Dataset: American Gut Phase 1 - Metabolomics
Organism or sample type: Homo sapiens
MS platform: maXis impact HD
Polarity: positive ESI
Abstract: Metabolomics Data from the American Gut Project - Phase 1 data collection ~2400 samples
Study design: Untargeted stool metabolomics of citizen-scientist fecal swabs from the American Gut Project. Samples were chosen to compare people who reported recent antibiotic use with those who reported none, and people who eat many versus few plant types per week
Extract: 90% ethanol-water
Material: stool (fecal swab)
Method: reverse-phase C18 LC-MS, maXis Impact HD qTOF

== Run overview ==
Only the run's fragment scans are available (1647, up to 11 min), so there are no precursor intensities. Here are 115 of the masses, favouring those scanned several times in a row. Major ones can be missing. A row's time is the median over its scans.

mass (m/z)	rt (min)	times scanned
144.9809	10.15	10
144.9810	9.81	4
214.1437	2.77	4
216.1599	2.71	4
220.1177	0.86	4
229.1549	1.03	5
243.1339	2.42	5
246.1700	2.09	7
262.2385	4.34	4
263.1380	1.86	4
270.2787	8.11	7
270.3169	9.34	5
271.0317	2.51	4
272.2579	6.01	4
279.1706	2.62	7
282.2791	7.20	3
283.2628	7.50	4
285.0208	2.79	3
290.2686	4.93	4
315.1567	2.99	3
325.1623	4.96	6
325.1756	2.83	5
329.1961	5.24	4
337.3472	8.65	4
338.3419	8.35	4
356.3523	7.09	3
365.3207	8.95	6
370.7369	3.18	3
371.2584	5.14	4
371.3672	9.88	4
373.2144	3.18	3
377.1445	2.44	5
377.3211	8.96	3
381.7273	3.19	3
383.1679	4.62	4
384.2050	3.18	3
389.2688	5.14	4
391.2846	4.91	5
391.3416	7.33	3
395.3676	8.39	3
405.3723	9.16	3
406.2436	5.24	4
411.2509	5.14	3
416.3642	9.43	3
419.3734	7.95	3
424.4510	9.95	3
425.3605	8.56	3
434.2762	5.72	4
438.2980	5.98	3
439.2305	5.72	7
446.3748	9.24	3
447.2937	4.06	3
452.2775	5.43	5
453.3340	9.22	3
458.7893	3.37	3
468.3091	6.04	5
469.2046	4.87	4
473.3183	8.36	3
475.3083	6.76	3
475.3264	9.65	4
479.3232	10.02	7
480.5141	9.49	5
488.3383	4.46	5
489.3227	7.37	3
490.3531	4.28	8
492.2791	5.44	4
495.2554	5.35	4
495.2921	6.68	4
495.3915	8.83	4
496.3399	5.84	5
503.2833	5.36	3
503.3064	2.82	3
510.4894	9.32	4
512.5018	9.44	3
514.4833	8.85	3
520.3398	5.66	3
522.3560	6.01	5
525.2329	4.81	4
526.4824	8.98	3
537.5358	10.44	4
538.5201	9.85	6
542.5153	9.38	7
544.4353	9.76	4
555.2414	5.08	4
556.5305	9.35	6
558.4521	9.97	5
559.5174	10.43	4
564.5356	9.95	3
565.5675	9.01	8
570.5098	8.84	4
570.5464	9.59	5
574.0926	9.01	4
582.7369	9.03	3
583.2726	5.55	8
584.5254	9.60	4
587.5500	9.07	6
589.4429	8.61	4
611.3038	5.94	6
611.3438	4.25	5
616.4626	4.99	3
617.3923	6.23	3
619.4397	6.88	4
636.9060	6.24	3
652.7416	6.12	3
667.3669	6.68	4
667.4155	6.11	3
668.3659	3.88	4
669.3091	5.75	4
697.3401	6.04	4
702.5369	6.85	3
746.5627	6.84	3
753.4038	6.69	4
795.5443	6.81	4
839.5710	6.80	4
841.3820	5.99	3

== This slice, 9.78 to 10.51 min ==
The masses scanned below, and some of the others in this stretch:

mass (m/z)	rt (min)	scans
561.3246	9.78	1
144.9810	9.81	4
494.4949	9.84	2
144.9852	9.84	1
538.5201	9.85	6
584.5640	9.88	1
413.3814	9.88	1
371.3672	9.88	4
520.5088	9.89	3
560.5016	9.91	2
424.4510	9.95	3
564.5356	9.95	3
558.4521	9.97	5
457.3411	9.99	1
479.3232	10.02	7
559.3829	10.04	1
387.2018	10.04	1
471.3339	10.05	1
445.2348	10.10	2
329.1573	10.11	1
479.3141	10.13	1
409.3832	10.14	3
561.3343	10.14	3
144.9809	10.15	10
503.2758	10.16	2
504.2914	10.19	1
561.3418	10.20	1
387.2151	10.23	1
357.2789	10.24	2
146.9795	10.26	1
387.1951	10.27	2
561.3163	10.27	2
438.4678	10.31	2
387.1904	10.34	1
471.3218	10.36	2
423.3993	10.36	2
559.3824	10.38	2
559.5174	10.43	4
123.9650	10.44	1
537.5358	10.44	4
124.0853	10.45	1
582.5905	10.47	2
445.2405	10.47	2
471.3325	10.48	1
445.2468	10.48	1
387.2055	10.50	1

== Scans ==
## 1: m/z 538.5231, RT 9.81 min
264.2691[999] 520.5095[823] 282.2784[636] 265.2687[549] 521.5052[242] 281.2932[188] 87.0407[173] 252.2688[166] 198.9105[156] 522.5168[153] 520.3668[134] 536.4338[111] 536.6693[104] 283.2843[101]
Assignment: Precursor loses H2O to 520.5095.

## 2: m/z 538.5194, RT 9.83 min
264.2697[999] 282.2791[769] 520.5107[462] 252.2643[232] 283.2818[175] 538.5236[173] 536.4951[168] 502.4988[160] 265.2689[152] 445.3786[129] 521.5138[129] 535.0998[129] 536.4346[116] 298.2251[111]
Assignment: The ion is C34H68NO3+.

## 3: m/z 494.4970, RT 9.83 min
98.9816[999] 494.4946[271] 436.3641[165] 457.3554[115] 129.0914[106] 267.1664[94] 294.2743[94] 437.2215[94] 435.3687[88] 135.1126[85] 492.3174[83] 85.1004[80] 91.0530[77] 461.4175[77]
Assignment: By mass alone: 135.1126 C5H15N2O2+, 85.1004 C6H13+.

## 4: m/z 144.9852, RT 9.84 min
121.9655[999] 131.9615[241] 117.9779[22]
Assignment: Likely inorganic or metal-containing ion. A better scan would help confirm this. Estimated probability 0.64.

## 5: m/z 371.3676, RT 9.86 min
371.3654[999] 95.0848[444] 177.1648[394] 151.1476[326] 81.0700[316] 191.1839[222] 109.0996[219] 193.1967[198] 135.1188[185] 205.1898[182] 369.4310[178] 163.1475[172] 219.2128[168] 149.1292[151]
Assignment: The ion is C27H47+.

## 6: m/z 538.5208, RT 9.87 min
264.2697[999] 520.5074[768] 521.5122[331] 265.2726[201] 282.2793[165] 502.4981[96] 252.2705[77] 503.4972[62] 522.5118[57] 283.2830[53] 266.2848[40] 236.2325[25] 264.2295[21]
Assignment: C34H67NO3, seen as [M+H]+: Cer 34:1;O2. (ceramide).
Peak assignments:
502.4981 = C34H64NO+
520.5074 = C34H66NO2+

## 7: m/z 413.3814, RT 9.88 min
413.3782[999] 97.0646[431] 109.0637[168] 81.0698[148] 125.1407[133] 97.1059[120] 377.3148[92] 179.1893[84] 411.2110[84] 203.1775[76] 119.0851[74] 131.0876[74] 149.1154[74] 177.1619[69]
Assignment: By mass alone: 119.0851 C9H11+, 97.0646 C6H9O+, 81.0698 C6H9+.

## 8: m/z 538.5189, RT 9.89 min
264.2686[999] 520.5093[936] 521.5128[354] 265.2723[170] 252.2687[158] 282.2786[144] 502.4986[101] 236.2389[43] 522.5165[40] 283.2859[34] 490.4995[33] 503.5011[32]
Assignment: Lipid: Cer 18:1;O2/16:0 (C34H67NO3, [M+H]+).
Peak assignments:
282.2786 = C18H36NO+

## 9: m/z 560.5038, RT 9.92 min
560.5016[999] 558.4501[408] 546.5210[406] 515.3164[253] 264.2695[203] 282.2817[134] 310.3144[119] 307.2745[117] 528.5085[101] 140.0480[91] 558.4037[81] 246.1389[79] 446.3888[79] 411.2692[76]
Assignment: Appears at about the same time as scan 6, and together they fit one molecule, C34H67NO3, as [M+H]+ there and [M+Na]+ here. From this scan alone: Tentative composition C36H66NO3+. A better scan would help confirm this.

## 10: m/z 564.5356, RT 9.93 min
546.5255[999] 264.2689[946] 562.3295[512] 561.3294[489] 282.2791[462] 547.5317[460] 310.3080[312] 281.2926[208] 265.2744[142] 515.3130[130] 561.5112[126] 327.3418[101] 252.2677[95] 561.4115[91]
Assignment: Level 3: Cer 18:1;O2/18:1 | C36H69NO3 | [M+H]+.
Peak assignments:
252.2677 = C17H34N+
282.2791 = C18H36NO+

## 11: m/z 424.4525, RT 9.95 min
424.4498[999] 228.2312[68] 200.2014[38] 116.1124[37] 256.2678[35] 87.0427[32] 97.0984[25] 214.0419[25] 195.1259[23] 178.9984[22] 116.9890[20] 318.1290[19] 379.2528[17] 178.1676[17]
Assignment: Tentative composition C28H58NO+. A better scan would help confirm this.

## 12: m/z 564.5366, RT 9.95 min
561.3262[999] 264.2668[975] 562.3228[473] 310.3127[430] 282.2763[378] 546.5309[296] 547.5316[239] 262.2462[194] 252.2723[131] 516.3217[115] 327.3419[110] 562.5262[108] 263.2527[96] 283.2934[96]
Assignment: The fragments point to ceramide: Cer 18:1;O2/18:1, C36H69NO3, [M+H]+. Double-bond positions are not determined.
Peak assignments:
264.2668 = C18H34N+

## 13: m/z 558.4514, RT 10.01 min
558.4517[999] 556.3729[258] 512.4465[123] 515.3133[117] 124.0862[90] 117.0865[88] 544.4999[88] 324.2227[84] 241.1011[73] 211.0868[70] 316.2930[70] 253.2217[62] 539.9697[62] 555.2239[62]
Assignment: By mass alone: 124.0862 C6H10N3+.

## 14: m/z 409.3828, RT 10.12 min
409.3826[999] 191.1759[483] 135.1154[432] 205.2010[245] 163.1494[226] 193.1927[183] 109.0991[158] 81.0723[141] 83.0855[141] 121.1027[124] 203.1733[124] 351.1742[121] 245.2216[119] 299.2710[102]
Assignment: By mass alone: 83.0855 C6H11+.

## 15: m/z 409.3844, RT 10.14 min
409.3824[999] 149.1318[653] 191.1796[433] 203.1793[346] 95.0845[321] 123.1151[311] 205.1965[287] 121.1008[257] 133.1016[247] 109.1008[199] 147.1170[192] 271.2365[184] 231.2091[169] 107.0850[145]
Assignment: The ion is C30H49+. Estimated probability 1.00.
Peak assignments:
95.0845 = C7H11+
107.0850 = C8H11+
109.1008 = C8H13+
121.1008 = C9H13+
133.1016 = C10H13+
147.1170 = C11H15+
149.1318 = C11H17+
191.1796 = C14H23+
203.1793 = C15H23+
231.2091 = C17H27+
409.3824 = C30H49+ (precursor)
Chance of each structure:
Dammarenediol II, CC(C)=CCCC(C)(O)C1CCC2(C)C1CCC1C3(C)CCC(O)C(C)(C)C3CCC12C as [M+H-2H2O]+ 8%
3-Epilupeol, C=C(C)C1CCC2(C)CCC3(C)C(CCC4C5(C)CCC(O)C(C)(C)C5CCC43C)C12 as [M+H-H2O]+ 4%
other 88%

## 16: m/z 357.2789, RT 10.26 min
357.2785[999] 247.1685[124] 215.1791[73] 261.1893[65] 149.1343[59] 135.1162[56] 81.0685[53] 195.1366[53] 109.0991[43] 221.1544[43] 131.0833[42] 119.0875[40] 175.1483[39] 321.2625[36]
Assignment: The ion is C24H37O2+.

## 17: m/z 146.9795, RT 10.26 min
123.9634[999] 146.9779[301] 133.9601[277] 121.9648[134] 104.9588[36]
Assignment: Likely inorganic or metal-containing ion. Estimated probability 0.80.

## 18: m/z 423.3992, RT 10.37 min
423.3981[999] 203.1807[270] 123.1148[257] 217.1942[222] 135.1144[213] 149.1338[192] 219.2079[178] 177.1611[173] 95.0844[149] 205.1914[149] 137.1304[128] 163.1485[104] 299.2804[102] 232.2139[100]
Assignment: Tentative composition C31H51+. A better scan would help confirm this.

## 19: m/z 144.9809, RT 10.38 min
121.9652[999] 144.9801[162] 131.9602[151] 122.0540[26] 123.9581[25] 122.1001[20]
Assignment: Likely inorganic or metal-containing ion. Estimated probability 0.80.

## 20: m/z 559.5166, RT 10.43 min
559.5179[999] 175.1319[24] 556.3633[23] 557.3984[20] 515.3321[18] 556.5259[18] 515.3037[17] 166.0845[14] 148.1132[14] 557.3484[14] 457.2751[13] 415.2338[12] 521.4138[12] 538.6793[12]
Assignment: Tentative composition C34H68N2NaO2+. This ion alone may not settle the call.

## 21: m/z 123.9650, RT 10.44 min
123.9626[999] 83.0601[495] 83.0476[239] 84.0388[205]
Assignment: Likely inorganic or metal-containing ion. A better scan would help confirm this. Estimated probability 0.76.

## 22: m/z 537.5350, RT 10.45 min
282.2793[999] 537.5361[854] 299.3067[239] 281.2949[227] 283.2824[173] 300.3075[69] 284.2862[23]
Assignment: The ion is C34H69N2O2+.

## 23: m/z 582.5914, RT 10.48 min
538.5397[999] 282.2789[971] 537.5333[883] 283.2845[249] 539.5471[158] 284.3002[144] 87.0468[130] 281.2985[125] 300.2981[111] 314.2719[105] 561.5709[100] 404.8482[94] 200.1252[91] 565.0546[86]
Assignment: [M+NH4]+ of C36H72N2O2; a weak lead is N-[2-(hexadecanoylamino)ethyl]octadecanamide, CCCCCCCCCCCCCCCCCC(=O)NCCNC(=O)CCCCCCCCCCCCCCC or something close to it. A better scan would help confirm this. Estimated probability 0.64.
Peak assignments:
282.2789 = C18H36NO+
537.5333 = C34H69N2O2+
539.5471 = C34H71N2O2+

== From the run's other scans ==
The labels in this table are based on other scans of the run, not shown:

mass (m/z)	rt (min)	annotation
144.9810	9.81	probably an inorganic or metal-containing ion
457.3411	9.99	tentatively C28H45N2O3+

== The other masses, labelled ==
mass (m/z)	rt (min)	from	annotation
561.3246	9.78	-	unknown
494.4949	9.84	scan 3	unknown
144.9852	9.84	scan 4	probably an inorganic or metal-containing ion
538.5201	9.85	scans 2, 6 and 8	putatively Cer 34:1;O2, C34H67NO3 [M+H]+
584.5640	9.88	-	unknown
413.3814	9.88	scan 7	unknown
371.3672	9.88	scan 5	probably C27H47+
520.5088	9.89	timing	probably [M+H-H2O]+ of the molecule that gives 538.5201 (putatively Cer 34:1;O2)
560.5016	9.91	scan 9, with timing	tentatively C36H66NO3+, though it may just be [M+Na]+ of the molecule that gives 538.5201 (putatively Cer 34:1;O2)
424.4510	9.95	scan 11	tentatively C28H58NO+
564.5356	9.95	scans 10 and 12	Cer 18:1;O2/18:1, C36H69NO3 [M+H]+
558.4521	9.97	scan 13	unknown
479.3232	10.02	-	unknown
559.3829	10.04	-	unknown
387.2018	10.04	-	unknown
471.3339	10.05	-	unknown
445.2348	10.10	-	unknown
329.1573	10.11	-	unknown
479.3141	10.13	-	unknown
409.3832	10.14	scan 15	C30H49+
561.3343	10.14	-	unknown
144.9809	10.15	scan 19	probably an inorganic or metal-containing ion
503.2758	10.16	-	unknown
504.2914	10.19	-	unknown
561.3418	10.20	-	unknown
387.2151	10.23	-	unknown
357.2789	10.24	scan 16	probably C24H37O2+
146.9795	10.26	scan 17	probably an inorganic or metal-containing ion
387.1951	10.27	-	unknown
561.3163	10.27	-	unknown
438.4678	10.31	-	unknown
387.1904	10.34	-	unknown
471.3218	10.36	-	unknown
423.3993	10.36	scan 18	tentatively C31H51+
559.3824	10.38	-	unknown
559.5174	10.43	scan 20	tentatively C34H68N2NaO2+
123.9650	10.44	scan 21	probably an inorganic or metal-containing ion
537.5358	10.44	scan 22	probably C34H69N2O2+
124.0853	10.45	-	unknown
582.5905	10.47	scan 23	tentatively N-[2-(hexadecanoylamino)ethyl]octadecanamide or an isomer, C36H72N2O2 [M+NH4]+, usually a lab contaminant
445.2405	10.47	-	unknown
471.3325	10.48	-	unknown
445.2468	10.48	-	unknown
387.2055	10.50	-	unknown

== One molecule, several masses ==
- At 9.85 min, 2 masses probably come from one molecule, putatively Cer 34:1;O2 (C34H67NO3): 538.5201 [M+H]+ and 520.5088 [M+H-H2O]+.